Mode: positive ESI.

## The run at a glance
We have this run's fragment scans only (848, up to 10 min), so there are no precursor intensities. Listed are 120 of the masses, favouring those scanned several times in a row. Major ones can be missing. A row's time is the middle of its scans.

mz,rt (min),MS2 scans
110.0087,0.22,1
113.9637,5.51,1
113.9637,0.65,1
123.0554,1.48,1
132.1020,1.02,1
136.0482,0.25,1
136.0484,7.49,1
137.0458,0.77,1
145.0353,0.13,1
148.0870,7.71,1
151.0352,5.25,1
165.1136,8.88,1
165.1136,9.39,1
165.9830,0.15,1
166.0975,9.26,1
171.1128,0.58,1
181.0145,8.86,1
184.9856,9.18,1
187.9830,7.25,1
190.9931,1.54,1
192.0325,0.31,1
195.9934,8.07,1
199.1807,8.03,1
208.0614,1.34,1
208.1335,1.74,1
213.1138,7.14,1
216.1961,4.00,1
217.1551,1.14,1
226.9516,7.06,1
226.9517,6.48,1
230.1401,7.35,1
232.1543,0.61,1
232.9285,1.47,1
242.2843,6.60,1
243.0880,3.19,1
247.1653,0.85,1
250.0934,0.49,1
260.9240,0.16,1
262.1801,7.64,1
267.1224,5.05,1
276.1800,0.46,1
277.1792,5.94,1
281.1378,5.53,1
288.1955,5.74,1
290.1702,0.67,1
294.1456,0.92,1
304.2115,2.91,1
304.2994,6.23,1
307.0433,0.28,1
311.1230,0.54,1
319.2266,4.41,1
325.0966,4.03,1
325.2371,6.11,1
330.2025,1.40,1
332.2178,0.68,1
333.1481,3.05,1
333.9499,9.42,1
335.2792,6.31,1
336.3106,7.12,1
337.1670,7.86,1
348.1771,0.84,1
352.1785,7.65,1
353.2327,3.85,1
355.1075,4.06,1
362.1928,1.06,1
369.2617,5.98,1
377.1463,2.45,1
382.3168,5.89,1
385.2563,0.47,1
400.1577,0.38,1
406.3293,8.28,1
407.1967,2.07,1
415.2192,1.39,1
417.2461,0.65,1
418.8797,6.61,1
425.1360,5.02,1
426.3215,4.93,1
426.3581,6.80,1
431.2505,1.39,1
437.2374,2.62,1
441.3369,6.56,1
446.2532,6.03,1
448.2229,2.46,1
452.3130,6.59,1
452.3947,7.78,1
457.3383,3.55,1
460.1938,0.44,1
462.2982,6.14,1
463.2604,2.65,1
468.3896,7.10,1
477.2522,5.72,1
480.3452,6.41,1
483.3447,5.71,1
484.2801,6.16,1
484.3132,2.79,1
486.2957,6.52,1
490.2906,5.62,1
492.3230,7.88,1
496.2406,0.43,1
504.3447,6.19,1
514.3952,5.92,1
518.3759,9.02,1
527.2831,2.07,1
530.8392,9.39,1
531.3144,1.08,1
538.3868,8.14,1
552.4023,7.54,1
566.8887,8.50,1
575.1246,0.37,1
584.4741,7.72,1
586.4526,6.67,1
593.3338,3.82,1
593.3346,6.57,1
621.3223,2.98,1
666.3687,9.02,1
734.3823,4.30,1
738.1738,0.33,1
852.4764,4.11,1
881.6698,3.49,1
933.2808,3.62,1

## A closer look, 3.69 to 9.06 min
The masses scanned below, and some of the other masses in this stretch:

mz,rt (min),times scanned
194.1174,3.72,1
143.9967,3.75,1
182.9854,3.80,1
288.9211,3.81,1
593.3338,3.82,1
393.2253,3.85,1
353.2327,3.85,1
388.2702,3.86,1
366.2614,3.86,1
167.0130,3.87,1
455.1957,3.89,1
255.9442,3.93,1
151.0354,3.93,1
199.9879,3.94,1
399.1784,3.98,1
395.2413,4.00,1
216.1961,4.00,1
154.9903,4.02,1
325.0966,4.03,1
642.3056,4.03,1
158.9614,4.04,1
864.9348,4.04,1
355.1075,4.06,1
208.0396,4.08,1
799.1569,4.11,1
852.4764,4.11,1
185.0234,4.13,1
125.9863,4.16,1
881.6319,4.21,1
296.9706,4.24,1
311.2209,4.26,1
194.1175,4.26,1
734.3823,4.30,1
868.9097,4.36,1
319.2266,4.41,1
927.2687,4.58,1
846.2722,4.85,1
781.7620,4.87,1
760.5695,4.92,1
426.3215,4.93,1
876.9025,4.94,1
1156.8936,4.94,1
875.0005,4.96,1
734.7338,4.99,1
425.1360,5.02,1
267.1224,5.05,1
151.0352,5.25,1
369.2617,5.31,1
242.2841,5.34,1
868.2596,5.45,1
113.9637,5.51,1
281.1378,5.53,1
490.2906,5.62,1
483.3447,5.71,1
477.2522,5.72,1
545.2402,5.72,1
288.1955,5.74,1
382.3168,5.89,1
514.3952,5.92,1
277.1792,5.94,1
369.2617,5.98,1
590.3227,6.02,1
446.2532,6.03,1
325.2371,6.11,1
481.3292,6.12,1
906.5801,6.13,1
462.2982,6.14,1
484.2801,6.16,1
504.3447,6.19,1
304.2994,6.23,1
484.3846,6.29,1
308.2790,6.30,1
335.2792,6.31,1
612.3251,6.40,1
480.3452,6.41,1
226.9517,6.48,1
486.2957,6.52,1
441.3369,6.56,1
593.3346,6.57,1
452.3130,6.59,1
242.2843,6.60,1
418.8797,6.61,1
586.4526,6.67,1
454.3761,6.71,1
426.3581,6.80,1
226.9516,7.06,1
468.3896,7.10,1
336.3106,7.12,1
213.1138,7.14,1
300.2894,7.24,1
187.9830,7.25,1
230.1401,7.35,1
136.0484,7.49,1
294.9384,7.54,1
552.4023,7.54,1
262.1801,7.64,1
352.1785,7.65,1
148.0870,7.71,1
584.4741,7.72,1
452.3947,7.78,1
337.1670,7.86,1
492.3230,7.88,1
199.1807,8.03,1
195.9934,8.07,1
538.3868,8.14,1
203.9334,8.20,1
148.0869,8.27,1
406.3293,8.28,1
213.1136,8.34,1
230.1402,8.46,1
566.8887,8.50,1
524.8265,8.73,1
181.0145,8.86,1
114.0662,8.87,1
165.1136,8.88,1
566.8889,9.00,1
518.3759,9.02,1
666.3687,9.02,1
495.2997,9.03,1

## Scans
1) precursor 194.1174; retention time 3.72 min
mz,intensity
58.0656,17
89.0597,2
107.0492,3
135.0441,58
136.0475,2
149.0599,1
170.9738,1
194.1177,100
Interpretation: Tentatively (4-carboxyphenyl)methyl-trimethylazanium, C[N+](C)(C)Cc1ccc(C(=O)O)cc1 (C11H16NO2, [M]+).
Structure candidates for C11H16NO2 [M]+, most likely first:
0.58 (4-carboxyphenyl)methyl-trimethylazanium, C[N+](C)(C)Cc1ccc(C(=O)O)cc1
0.06 (3-carboxyphenyl)methyl-trimethylazanium, C[N+](C)(C)Cc1cccc(C(=O)O)c1
0.36 something else
Peak assignments:
58.0656 = C3H8N+
107.0492 = C7H7O+ (C4H9NO lost)
135.0441 = C8H7O2+ (C3H9N lost)
194.1177 = C11H16NO2+ (precursor)

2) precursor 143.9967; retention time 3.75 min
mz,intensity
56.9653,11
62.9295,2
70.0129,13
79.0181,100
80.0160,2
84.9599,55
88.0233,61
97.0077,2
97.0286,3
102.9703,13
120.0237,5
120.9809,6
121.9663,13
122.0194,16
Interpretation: Reads as inorganic or metal-containing ion. This scan alone may not settle the call.

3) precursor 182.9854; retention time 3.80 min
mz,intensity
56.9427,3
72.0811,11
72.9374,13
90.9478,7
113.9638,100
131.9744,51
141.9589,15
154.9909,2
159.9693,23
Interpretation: Reads as inorganic or metal-containing ion.

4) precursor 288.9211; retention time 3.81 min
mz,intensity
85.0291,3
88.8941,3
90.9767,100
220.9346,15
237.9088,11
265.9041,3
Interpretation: Reads as inorganic or metal-containing ion.

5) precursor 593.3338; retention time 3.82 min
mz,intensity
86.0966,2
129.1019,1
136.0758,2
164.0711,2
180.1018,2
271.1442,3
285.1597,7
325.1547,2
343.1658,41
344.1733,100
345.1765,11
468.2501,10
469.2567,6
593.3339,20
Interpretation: Likely formula C33H44N4O6 ([M+H]+, ion C33H45N4O6+). Likely class: Tetrapyrroles and derivatives.
Structure candidates for C33H44N4O6 [M+H]+, most likely first:
0.16 CCC1=C(C)C(Cc2[nH]c(C=C3N=C(CC4NC(=O)C(C)C4CC)C(C)=C3CCC(=O)O)c(CCC(=O)O)c2C)NC1=O (in silico)
0.84 something else
Peak assignments:
285.1597 = C17H21N2O2+
343.1658 = C19H23N2O4+
344.1733 = C19H24N2O4+•
468.2501 = C26H34N3O5+
593.3339 = C33H45N4O6+ (precursor)

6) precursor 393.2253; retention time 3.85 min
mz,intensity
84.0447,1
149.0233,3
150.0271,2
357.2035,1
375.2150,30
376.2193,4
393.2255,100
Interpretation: Tentatively 6-keto-PGF1a, CCCCCC(O)C=CC1C(O)CC(O)C1CC(=O)CCCCC(=O)O (C20H34O6, [M+Na]+). Likely class: Fatty Acyls.
Structure candidates for C20H34O6 [M+Na]+, most likely first:
0.64 6-keto-PGF1a, CCCCCC(O)C=CC1C(O)CC(O)C1CC(=O)CCCCC(=O)O
0.12 TXB2, CCCCCC(O)C=CC1OC(O)CC(O)C1CC=CCCCC(=O)O
0.06 19R-Hydroxy-PGE1, CC(O)CCCC(O)C=CC1C(O)CC(=O)C1CCCCCCC(=O)O
0.18 something else
Peak assignments:
149.0233 = C8H5O3+
375.2150 = C20H32NaO5+ (H2O lost)
393.2255 = C20H34NaO6+ (precursor)

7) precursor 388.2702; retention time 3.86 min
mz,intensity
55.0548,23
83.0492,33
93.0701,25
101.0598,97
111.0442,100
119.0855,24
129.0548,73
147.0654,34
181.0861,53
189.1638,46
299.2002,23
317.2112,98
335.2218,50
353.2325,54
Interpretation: Appears at about the same time as scan 6, and together they fit one molecule, C20H34O6, as [M+Na]+ there and [M+NH4]+ here. Tentatively 6-keto-PGF1a, CCCCCC(O)C=CC1C(O)CC(O)C1CC(=O)CCCCC(=O)O (C20H34O6, [M+NH4]+). Likely class: Fatty Acyls.
Structure candidates for C20H34O6 [M+NH4]+, most likely first:
0.60 6-keto-PGF1a, CCCCCC(O)C=CC1C(O)CC(O)C1CC(=O)CCCCC(=O)O
0.05 CCCCCC(O)C=CC1C(O)CC2OC(C(O)CCCC(=O)O)CC21
0.04 CCCCCC=CCC(O)C=CC(O)C1CC(O)C(CCCC(=O)O)O1
0.31 something else
Peak assignments:
55.0548 = C4H7+
83.0492 = C5H7O+
93.0701 = C7H9+
101.0598 = C5H9O2+
111.0442 = C6H7O2+
119.0855 = C9H11+
129.0548 = C6H9O3+
147.0654 = C6H11O4+
181.0861 = C10H13O3+
189.1638 = C14H21+
299.2002 = C20H27O2+
317.2112 = C20H29O3+
335.2218 = C20H31O4+ (2 H2O + NH3 lost)
353.2325 = C20H33O5+ (H2O + NH3 lost)

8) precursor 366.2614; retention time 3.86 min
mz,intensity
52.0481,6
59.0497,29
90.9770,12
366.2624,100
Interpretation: Likely formula C19H37NO4 ([M+Na]+, ion C19H37NNaO4+). This ion alone may not settle the call.
Peak assignments:
59.0497 = C3H7O+
366.2624 = C19H37NNaO4+ (precursor)

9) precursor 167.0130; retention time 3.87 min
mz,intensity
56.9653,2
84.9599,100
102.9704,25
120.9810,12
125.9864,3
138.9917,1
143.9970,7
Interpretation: Reads as inorganic or metal-containing ion.

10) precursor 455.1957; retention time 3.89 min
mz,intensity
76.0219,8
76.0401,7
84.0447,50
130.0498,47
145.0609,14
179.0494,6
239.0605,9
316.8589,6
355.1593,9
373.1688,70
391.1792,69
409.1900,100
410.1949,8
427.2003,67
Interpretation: Losses from the precursor: CO to 427.2003, CH2O2 to 409.1900, CH2O2 + H2O to 391.1792. Low-mass fragments fit 145.0609 C5H9N2O3+, 130.0498 C5H8NO3+, 84.0447 C4H6NO+. Tentative formulas, best first: C28H27N2O4+, score 0.44; C20H31N4O6S+, score 0.23. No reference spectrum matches.

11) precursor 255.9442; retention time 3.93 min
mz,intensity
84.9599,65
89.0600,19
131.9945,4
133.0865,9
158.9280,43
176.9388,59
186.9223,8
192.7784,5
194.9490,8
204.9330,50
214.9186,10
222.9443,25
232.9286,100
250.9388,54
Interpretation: Reads as inorganic or metal-containing ion.

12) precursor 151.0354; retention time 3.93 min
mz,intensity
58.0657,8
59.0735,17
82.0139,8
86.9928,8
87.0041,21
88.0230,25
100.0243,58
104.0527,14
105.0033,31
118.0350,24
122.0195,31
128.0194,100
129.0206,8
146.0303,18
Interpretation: Probably not a sample metabolite as such: magnesium adduct ion, MgC5H7N2O2+.

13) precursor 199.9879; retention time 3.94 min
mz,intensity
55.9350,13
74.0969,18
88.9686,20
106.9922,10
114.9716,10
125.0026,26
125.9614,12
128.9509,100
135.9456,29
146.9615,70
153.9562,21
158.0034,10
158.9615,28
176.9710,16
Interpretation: Reads as inorganic or metal-containing ion.

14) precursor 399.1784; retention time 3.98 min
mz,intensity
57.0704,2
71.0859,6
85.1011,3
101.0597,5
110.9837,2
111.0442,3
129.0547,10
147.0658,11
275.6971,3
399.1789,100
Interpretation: Tentative composition C21H28NaO6+. This scan alone may not settle the call.
Peak assignments:
57.0704 = C4H9+
71.0859 = C5H11+
85.1011 = C6H13+
101.0597 = C5H9O2+
111.0442 = C6H7O2+
129.0547 = C6H9O3+
147.0658 = C6H11O4+
399.1789 = C21H28NaO6+ (precursor)

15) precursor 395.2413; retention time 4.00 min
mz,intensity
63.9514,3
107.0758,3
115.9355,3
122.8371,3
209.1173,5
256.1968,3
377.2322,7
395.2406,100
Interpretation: Ion formula C20H36NaO6+; adduct and structure open. This scan alone may not settle the call.

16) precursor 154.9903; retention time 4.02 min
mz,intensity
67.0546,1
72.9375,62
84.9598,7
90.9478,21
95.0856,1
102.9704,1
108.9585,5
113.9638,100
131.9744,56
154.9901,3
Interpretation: Reads as inorganic or metal-containing ion.

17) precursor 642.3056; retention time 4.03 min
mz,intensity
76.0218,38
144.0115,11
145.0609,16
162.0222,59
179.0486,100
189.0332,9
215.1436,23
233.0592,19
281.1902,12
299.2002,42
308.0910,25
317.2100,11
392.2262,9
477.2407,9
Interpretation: Likely formula C30H47N3O10S ([M+H]+, ion C30H48N3O10S+). Likely class: Carboxylic acids and derivatives.
Structure candidates for C30H47N3O10S [M+H]+, most likely first:
0.28 prostaglandin J2-S-(S)-glutathione, CCCCCC(O)C=CC1C(=O)CC(SCC(NC(=O)CCC(N)C(=O)O)C(=O)NCC(=O)O)C1CC=CCCCC(=O)O
0.20 prostaglandin A2-S-(R)-glutathione, CCCCCC(O)C=CC1C(SCC(NC(=O)CCC(N)C(=O)O)C(=O)NCC(=O)O)CC(=O)C1CC=CCCCC(=O)O
0.52 something else
Peak assignments:
76.0218 = C2H6NS+
144.0115 = C5H6NO2S+
145.0609 = C5H9N2O3+
162.0222 = C5H8NO3S+
215.1436 = C15H19O+
299.2002 = C20H27O2+
317.2100 = C18H27N3O2+•
392.2262 = C22H34NO3S+

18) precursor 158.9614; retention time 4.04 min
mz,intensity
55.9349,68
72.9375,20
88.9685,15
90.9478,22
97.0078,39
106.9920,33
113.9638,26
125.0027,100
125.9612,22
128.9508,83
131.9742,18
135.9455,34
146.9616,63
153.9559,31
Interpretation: Reads as salt cluster ion.

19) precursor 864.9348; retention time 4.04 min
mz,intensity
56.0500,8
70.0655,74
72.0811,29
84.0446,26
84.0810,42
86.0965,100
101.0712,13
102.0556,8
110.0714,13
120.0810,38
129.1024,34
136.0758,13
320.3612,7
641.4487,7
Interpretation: Low-mass fragments fit 136.0758 C8H10NO+, 129.1024 C6H13N2O+, 120.0810 C8H10N+, 110.0714 C5H8N3+, 102.0556 C4H8NO2+, 101.0712 C4H9N2O+, 86.0965 C5H12N+, 84.0810 C5H10N+, 84.0446 C4H6NO+, 72.0811 C4H10N+, 70.0655 C4H8N+, 56.0500 C3H6N+. No formula scored well. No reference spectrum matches.

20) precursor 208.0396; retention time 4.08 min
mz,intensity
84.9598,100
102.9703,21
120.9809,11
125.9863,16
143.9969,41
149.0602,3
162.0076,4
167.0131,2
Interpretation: Probably not a sample metabolite as such: calcium adduct ion, CaC7H10N3O2+.

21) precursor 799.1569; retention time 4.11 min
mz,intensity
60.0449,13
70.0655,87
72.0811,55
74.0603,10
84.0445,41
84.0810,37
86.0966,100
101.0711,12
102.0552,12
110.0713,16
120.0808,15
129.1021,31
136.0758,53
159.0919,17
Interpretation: Low-mass fragments fit 159.0919 C10H11N2+, 136.0758 C8H10NO+, 129.1021 C6H13N2O+, 120.0808 C8H10N+, 110.0713 C5H8N3+, 102.0552 C4H8NO2+, 101.0711 C4H9N2O+, 86.0966 C5H12N+, 84.0810 C5H10N+, 84.0445 C4H6NO+, 74.0603 C3H8NO+, 72.0811 C4H10N+, 70.0655 C4H8N+, 60.0449 C2H6NO+. No formula scored well. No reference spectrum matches.

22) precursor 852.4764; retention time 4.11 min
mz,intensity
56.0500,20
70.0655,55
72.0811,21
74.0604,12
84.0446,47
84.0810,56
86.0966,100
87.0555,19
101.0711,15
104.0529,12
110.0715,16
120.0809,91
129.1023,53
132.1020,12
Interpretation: Low-mass fragments fit 132.1020 C6H14NO2+, 129.1023 C6H13N2O+, 120.0809 C8H10N+, 110.0715 C5H8N3+, 101.0711 C4H9N2O+, 87.0555 C3H7N2O+, 86.0966 C5H12N+, 84.0810 C5H10N+, 84.0446 C4H6NO+, 74.0604 C3H8NO+, 72.0811 C4H10N+, 70.0655 C4H8N+, 56.0500 C3H6N+. No formula scored well. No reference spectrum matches.

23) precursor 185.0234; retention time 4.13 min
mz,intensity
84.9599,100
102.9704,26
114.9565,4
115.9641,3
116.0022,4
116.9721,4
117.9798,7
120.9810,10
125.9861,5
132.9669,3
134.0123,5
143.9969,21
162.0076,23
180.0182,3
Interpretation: Probably not a sample metabolite as such: calcium adduct ion, CaC5H9N2O3+.

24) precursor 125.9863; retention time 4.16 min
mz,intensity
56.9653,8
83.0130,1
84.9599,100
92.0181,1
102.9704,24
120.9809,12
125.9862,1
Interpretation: Probably not a sample metabolite as such: calcium adduct ion, CaC3H4NO2+.

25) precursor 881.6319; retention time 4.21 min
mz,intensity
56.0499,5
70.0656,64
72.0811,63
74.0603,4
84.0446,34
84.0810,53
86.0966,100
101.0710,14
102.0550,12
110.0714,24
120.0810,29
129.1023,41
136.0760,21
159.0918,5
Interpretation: Low-mass fragments fit 159.0918 C10H11N2+, 136.0760 C8H10NO+, 129.1023 C6H13N2O+, 120.0810 C8H10N+, 110.0714 C5H8N3+, 102.0550 C4H8NO2+, 101.0710 C4H9N2O+, 86.0966 C5H12N+, 84.0810 C5H10N+, 84.0446 C4H6NO+, 72.0811 C4H10N+, 70.0656 C4H8N+. No formula scored well. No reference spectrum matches.

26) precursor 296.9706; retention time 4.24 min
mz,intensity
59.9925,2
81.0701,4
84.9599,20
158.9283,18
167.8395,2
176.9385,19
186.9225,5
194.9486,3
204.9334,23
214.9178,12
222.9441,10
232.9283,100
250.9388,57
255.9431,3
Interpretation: Reads as inorganic or metal-containing ion.

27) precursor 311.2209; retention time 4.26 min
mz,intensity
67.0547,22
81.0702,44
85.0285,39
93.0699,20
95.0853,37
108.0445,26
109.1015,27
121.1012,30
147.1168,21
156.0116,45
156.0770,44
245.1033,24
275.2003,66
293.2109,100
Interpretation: Tentative composition C18H31O4+.
Peak assignments:
67.0547 = C5H7+
81.0702 = C6H9+
85.0285 = C4H5O2+
93.0699 = C7H9+
95.0853 = C7H11+
109.1015 = C8H13+
121.1012 = C9H13+
147.1168 = C11H15+
275.2003 = C18H27O2+ (2 H2O lost)
293.2109 = C18H29O3+ (H2O lost)

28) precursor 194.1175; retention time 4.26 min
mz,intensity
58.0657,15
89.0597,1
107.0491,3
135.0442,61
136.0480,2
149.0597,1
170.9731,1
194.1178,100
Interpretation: Tentatively (4-carboxyphenyl)methyl-trimethylazanium, C[N+](C)(C)Cc1ccc(C(=O)O)cc1 (C11H16NO2, [M]+).
Structure candidates for C11H16NO2 [M]+, most likely first:
0.58 (4-carboxyphenyl)methyl-trimethylazanium, C[N+](C)(C)Cc1ccc(C(=O)O)cc1
0.06 (3-carboxyphenyl)methyl-trimethylazanium, C[N+](C)(C)Cc1cccc(C(=O)O)c1
0.36 something else
Peak assignments:
58.0657 = C3H8N+
107.0491 = C7H7O+ (C4H9NO lost)
135.0442 = C8H7O2+ (C3H9N lost)
194.1178 = C11H16NO2+ (precursor)

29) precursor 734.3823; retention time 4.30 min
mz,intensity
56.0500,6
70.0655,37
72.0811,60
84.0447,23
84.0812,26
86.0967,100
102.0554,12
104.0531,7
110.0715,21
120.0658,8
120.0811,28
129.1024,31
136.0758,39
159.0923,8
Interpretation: Low-mass fragments fit 159.0923 C10H11N2+, 136.0758 C8H10NO+, 129.1024 C6H13N2O+, 120.0811 C8H10N+, 120.0658 C4H10NO3+, 110.0715 C5H8N3+, 102.0554 C4H8NO2+, 86.0967 C5H12N+, 84.0812 C5H10N+, 84.0447 C4H6NO+, 72.0811 C4H10N+, 70.0655 C4H8N+, 56.0500 C3H6N+. No formula scored well. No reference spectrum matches.

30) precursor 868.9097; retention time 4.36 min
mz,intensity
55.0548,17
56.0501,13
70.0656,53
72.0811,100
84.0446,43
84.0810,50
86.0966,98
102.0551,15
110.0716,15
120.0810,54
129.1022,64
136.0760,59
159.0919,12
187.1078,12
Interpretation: Low-mass fragments fit 159.0919 C10H11N2+, 136.0760 C8H10NO+, 129.1022 C6H13N2O+, 120.0810 C8H10N+, 110.0716 C5H8N3+, 102.0551 C4H8NO2+, 86.0966 C5H12N+, 84.0810 C5H10N+, 84.0446 C4H6NO+, 72.0811 C4H10N+, 70.0656 C4H8N+, 56.0501 C3H6N+, 55.0548 C4H7+. No formula scored well. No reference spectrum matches.

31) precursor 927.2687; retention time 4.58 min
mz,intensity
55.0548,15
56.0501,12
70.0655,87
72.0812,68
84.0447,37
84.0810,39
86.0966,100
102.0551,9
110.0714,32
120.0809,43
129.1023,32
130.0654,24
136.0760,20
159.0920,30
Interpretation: Low-mass fragments fit 159.0920 C10H11N2+, 136.0760 C8H10NO+, 130.0654 C9H8N+, 129.1023 C6H13N2O+, 120.0809 C8H10N+, 110.0714 C5H8N3+, 102.0551 C4H8NO2+, 86.0966 C5H12N+, 84.0810 C5H10N+, 84.0447 C4H6NO+, 72.0812 C4H10N+, 70.0655 C4H8N+, 56.0501 C3H6N+, 55.0548 C4H7+. No formula scored well. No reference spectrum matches.

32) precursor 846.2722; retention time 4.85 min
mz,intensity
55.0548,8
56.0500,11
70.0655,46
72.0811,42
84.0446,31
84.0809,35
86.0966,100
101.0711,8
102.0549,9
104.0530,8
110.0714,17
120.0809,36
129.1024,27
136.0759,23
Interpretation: Low-mass fragments fit 136.0759 C8H10NO+, 129.1024 C6H13N2O+, 120.0809 C8H10N+, 110.0714 C5H8N3+, 102.0549 C4H8NO2+, 101.0711 C4H9N2O+, 86.0966 C5H12N+, 84.0809 C5H10N+, 84.0446 C4H6NO+, 72.0811 C4H10N+, 70.0655 C4H8N+, 56.0500 C3H6N+, 55.0548 C4H7+. No formula scored well. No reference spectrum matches.

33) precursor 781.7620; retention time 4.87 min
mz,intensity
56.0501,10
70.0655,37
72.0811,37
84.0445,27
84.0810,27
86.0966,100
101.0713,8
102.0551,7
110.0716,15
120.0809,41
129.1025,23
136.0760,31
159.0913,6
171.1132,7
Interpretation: Low-mass fragments fit 171.1132 C8H15N2O2+, 159.0913 C10H11N2+, 136.0760 C8H10NO+, 129.1025 C6H13N2O+, 120.0809 C8H10N+, 110.0716 C5H8N3+, 102.0551 C4H8NO2+, 101.0713 C4H9N2O+, 86.0966 C5H12N+, 84.0810 C5H10N+, 84.0445 C4H6NO+, 72.0811 C4H10N+, 70.0655 C4H8N+, 56.0501 C3H6N+. No formula scored well. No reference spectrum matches.

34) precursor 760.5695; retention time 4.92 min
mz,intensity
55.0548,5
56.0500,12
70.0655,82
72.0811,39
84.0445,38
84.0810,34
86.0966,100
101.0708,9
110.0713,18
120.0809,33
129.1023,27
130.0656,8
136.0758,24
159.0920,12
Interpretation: Low-mass fragments fit 159.0920 C10H11N2+, 136.0758 C8H10NO+, 130.0656 C9H8N+, 129.1023 C6H13N2O+, 120.0809 C8H10N+, 110.0713 C5H8N3+, 101.0708 C4H9N2O+, 86.0966 C5H12N+, 84.0810 C5H10N+, 84.0445 C4H6NO+, 72.0811 C4H10N+, 70.0655 C4H8N+, 56.0500 C3H6N+, 55.0548 C4H7+. No formula scored well. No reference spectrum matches.

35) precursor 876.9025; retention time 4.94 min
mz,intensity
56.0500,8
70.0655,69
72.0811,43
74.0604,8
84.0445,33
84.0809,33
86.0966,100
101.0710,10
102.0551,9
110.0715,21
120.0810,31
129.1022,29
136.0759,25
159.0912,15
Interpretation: Low-mass fragments fit 159.0912 C10H11N2+, 136.0759 C8H10NO+, 129.1022 C6H13N2O+, 120.0810 C8H10N+, 110.0715 C5H8N3+, 102.0551 C4H8NO2+, 101.0710 C4H9N2O+, 86.0966 C5H12N+, 84.0809 C5H10N+, 84.0445 C4H6NO+, 74.0604 C3H8NO+, 72.0811 C4H10N+, 70.0655 C4H8N+, 56.0500 C3H6N+. No formula scored well. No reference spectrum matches.

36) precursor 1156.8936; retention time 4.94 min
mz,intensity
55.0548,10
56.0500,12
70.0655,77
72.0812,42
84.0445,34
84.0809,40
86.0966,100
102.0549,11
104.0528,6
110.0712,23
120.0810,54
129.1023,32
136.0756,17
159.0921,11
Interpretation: Low-mass fragments fit 159.0921 C10H11N2+, 136.0756 C8H10NO+, 129.1023 C6H13N2O+, 120.0810 C8H10N+, 110.0712 C5H8N3+, 102.0549 C4H8NO2+, 86.0966 C5H12N+, 84.0809 C5H10N+, 84.0445 C4H6NO+, 72.0812 C4H10N+, 70.0655 C4H8N+, 56.0500 C3H6N+, 55.0548 C4H7+. No formula scored well. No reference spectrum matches.

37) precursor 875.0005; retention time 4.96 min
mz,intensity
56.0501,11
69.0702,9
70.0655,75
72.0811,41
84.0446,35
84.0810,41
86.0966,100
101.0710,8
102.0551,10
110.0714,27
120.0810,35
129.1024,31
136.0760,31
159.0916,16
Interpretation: Low-mass fragments fit 159.0916 C10H11N2+, 136.0760 C8H10NO+, 129.1024 C6H13N2O+, 120.0810 C8H10N+, 110.0714 C5H8N3+, 102.0551 C4H8NO2+, 101.0710 C4H9N2O+, 86.0966 C5H12N+, 84.0810 C5H10N+, 84.0446 C4H6NO+, 72.0811 C4H10N+, 70.0655 C4H8N+, 69.0702 C5H9+, 56.0501 C3H6N+. No formula scored well. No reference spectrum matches.

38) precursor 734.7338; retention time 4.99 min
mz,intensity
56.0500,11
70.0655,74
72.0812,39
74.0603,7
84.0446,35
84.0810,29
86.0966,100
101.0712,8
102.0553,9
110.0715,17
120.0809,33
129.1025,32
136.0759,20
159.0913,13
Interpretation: Low-mass fragments fit 159.0913 C10H11N2+, 136.0759 C8H10NO+, 129.1025 C6H13N2O+, 120.0809 C8H10N+, 110.0715 C5H8N3+, 102.0553 C4H8NO2+, 101.0712 C4H9N2O+, 86.0966 C5H12N+, 84.0810 C5H10N+, 84.0446 C4H6NO+, 74.0603 C3H8NO+, 72.0812 C4H10N+, 70.0655 C4H8N+, 56.0500 C3H6N+. No formula scored well. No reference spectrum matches.

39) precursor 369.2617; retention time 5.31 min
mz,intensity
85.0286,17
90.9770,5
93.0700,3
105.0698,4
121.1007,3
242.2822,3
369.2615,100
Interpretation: Low-mass fragments fit 121.1007 C9H13+, 105.0698 C8H9+, 93.0700 C7H9+, 85.0286 C4H5O2+. No formula scored well. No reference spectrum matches.

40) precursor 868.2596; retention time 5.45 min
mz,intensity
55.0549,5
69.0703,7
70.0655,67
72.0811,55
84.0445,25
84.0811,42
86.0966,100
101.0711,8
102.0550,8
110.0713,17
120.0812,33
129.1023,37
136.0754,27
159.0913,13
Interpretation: Low-mass fragments fit 159.0913 C10H11N2+, 129.1023 C6H13N2O+, 120.0812 C8H10N+, 110.0713 C5H8N3+, 102.0550 C4H8NO2+, 101.0711 C4H9N2O+, 86.0966 C5H12N+, 84.0811 C5H10N+, 84.0445 C4H6NO+, 72.0811 C4H10N+, 70.0655 C4H8N+, 69.0703 C5H9+, 55.0549 C4H7+. No formula scored well. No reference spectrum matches.

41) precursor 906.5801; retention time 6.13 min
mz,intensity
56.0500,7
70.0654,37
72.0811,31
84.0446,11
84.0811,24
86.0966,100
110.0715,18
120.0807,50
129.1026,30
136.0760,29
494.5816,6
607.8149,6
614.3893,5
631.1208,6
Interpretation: Low-mass fragments fit 136.0760 C8H10NO+, 129.1026 C6H13N2O+, 120.0807 C8H10N+, 110.0715 C5H8N3+, 86.0966 C5H12N+, 84.0811 C5H10N+, 84.0446 C4H6NO+, 72.0811 C4H10N+, 70.0654 C4H8N+, 56.0500 C3H6N+. No formula scored well. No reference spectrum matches.

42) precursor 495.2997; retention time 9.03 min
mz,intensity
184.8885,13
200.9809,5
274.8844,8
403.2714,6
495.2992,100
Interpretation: Ion formula C29H45NaO3P+; adduct and structure open. This ion alone may not settle the call.

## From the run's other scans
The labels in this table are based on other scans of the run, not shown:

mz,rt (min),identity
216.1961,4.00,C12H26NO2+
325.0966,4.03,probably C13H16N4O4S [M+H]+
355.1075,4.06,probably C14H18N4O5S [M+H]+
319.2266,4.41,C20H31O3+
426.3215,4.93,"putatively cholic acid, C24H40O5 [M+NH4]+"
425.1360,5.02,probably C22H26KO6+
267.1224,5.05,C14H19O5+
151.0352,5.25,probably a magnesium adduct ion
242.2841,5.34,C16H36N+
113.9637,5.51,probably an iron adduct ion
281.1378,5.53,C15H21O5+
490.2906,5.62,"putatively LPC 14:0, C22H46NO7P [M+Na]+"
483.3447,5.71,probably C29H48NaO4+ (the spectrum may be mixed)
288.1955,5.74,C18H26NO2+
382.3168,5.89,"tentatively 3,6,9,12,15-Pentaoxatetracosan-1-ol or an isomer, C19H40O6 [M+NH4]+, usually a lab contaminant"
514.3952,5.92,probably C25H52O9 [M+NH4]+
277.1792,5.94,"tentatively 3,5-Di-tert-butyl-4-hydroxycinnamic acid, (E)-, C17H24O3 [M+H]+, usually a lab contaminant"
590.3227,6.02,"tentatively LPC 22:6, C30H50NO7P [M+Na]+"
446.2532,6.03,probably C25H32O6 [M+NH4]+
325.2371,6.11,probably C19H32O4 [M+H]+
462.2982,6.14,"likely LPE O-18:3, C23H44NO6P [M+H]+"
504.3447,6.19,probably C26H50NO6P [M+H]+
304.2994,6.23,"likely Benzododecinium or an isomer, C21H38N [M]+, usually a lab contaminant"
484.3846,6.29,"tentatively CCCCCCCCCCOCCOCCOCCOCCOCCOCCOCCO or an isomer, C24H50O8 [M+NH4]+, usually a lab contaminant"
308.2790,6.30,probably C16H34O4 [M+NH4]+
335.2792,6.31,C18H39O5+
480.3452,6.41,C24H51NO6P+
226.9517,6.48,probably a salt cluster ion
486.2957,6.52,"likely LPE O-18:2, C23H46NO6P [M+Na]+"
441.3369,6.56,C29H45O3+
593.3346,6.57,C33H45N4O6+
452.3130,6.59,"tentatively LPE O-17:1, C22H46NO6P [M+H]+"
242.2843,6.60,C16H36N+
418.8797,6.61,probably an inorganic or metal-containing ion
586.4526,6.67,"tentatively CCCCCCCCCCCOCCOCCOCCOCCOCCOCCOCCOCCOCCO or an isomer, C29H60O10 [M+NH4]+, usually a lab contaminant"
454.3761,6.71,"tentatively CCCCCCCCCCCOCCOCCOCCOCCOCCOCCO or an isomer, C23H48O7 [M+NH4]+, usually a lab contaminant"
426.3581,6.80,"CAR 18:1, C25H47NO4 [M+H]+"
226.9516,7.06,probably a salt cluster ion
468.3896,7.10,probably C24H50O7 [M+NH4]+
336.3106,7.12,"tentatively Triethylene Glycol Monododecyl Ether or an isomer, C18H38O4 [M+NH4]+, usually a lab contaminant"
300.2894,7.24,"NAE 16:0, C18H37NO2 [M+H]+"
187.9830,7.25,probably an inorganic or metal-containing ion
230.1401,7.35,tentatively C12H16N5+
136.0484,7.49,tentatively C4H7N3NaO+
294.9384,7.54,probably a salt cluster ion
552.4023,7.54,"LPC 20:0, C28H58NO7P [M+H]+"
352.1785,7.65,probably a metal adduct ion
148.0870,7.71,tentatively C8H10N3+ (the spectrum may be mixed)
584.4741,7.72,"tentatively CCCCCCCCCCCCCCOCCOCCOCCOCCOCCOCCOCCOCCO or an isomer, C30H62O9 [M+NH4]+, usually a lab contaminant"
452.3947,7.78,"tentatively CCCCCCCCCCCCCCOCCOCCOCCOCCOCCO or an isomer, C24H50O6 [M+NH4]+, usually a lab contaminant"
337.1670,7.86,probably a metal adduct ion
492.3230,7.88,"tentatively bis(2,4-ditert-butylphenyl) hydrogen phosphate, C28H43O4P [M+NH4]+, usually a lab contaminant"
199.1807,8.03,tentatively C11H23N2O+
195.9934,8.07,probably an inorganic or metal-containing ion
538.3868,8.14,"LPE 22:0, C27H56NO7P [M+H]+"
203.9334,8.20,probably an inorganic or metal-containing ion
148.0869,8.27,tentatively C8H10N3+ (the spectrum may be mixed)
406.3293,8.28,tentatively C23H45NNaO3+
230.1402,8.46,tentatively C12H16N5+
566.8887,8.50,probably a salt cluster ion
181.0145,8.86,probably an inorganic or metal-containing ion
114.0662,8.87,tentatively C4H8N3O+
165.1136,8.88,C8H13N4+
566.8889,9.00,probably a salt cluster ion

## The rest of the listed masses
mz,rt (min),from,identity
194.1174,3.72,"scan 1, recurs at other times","tentatively (4-carboxyphenyl)methyl-trimethylazanium, C11H16NO2 [M]+, usually a lab contaminant (perhaps background, or a peak's tail)"
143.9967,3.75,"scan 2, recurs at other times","probably an inorganic or metal-containing ion (perhaps background, or a peak's tail)"
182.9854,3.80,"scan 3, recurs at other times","probably an inorganic or metal-containing ion (perhaps background, or a peak's tail)"
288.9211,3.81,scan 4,probably an inorganic or metal-containing ion
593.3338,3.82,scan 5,probably C33H44N4O6 [M+H]+
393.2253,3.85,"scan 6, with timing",probably [M+Na]+ of the molecule that gives 388.2702 (tentatively 6-keto-PGF1a)
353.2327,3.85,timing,probably [M+H-H2O]+ of the molecule that gives 388.2702 (tentatively 6-keto-PGF1a)
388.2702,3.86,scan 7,"tentatively 6-keto-PGF1a, C20H34O6 [M+NH4]+"
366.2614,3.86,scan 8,probably C19H37NO4 [M+Na]+
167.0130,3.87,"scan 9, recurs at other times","probably an inorganic or metal-containing ion (perhaps background, or a peak's tail)"
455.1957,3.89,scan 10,unassigned
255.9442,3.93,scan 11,probably an inorganic or metal-containing ion
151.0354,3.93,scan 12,probably a magnesium adduct ion
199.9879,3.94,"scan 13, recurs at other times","probably an inorganic or metal-containing ion (perhaps background, or a peak's tail)"
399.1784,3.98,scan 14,tentatively C21H28NaO6+
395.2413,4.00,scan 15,probably C20H36NaO6+
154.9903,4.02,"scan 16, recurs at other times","probably an inorganic or metal-containing ion (perhaps background, or a peak's tail)"
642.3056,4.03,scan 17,probably C30H47N3O10S [M+H]+
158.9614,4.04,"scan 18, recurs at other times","probably a salt cluster ion (perhaps background, or a peak's tail)"
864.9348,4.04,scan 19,unassigned
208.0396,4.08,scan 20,probably a calcium adduct ion
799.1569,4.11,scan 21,unassigned
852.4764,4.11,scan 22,unassigned
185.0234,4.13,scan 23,probably a calcium adduct ion
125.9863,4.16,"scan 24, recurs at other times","probably a calcium adduct ion (perhaps background, or a peak's tail)"
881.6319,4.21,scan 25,unassigned
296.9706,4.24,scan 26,probably an inorganic or metal-containing ion
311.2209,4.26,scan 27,tentatively C18H31O4+
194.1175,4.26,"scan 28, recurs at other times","tentatively (4-carboxyphenyl)methyl-trimethylazanium, C11H16NO2 [M]+, usually a lab contaminant (perhaps background, or a peak's tail)"
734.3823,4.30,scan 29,unassigned
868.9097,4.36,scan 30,unassigned
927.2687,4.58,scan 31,unassigned
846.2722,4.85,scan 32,unassigned
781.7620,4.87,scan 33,unassigned
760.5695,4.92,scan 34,unassigned
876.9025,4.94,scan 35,unassigned
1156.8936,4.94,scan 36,unassigned
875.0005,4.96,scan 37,unassigned
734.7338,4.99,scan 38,unassigned
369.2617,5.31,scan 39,unassigned
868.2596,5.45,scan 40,unassigned
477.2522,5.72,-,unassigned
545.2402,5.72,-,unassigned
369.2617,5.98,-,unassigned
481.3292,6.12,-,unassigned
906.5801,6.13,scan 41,unassigned
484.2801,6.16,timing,probably [M+Na]+ of the molecule that gives 462.2982 (likely LPE O-18:3)
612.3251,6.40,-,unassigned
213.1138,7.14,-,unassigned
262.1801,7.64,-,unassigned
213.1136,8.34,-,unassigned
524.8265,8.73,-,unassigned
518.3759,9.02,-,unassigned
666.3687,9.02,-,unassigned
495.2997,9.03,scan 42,probably C29H45NaO3P+

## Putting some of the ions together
- At 3.86 min, 3 masses probably come from one molecule, tentatively 6-keto-PGF1a (C20H34O6): 388.2702 [M+NH4]+, 393.2253 [M+Na]+ and 353.2327 [M+H-H2O]+.
- At 6.14 min, 2 masses probably come from one molecule, likely LPE O-18:3 (C23H44NO6P): 462.2982 [M+H]+ and 484.2801 [M+Na]+.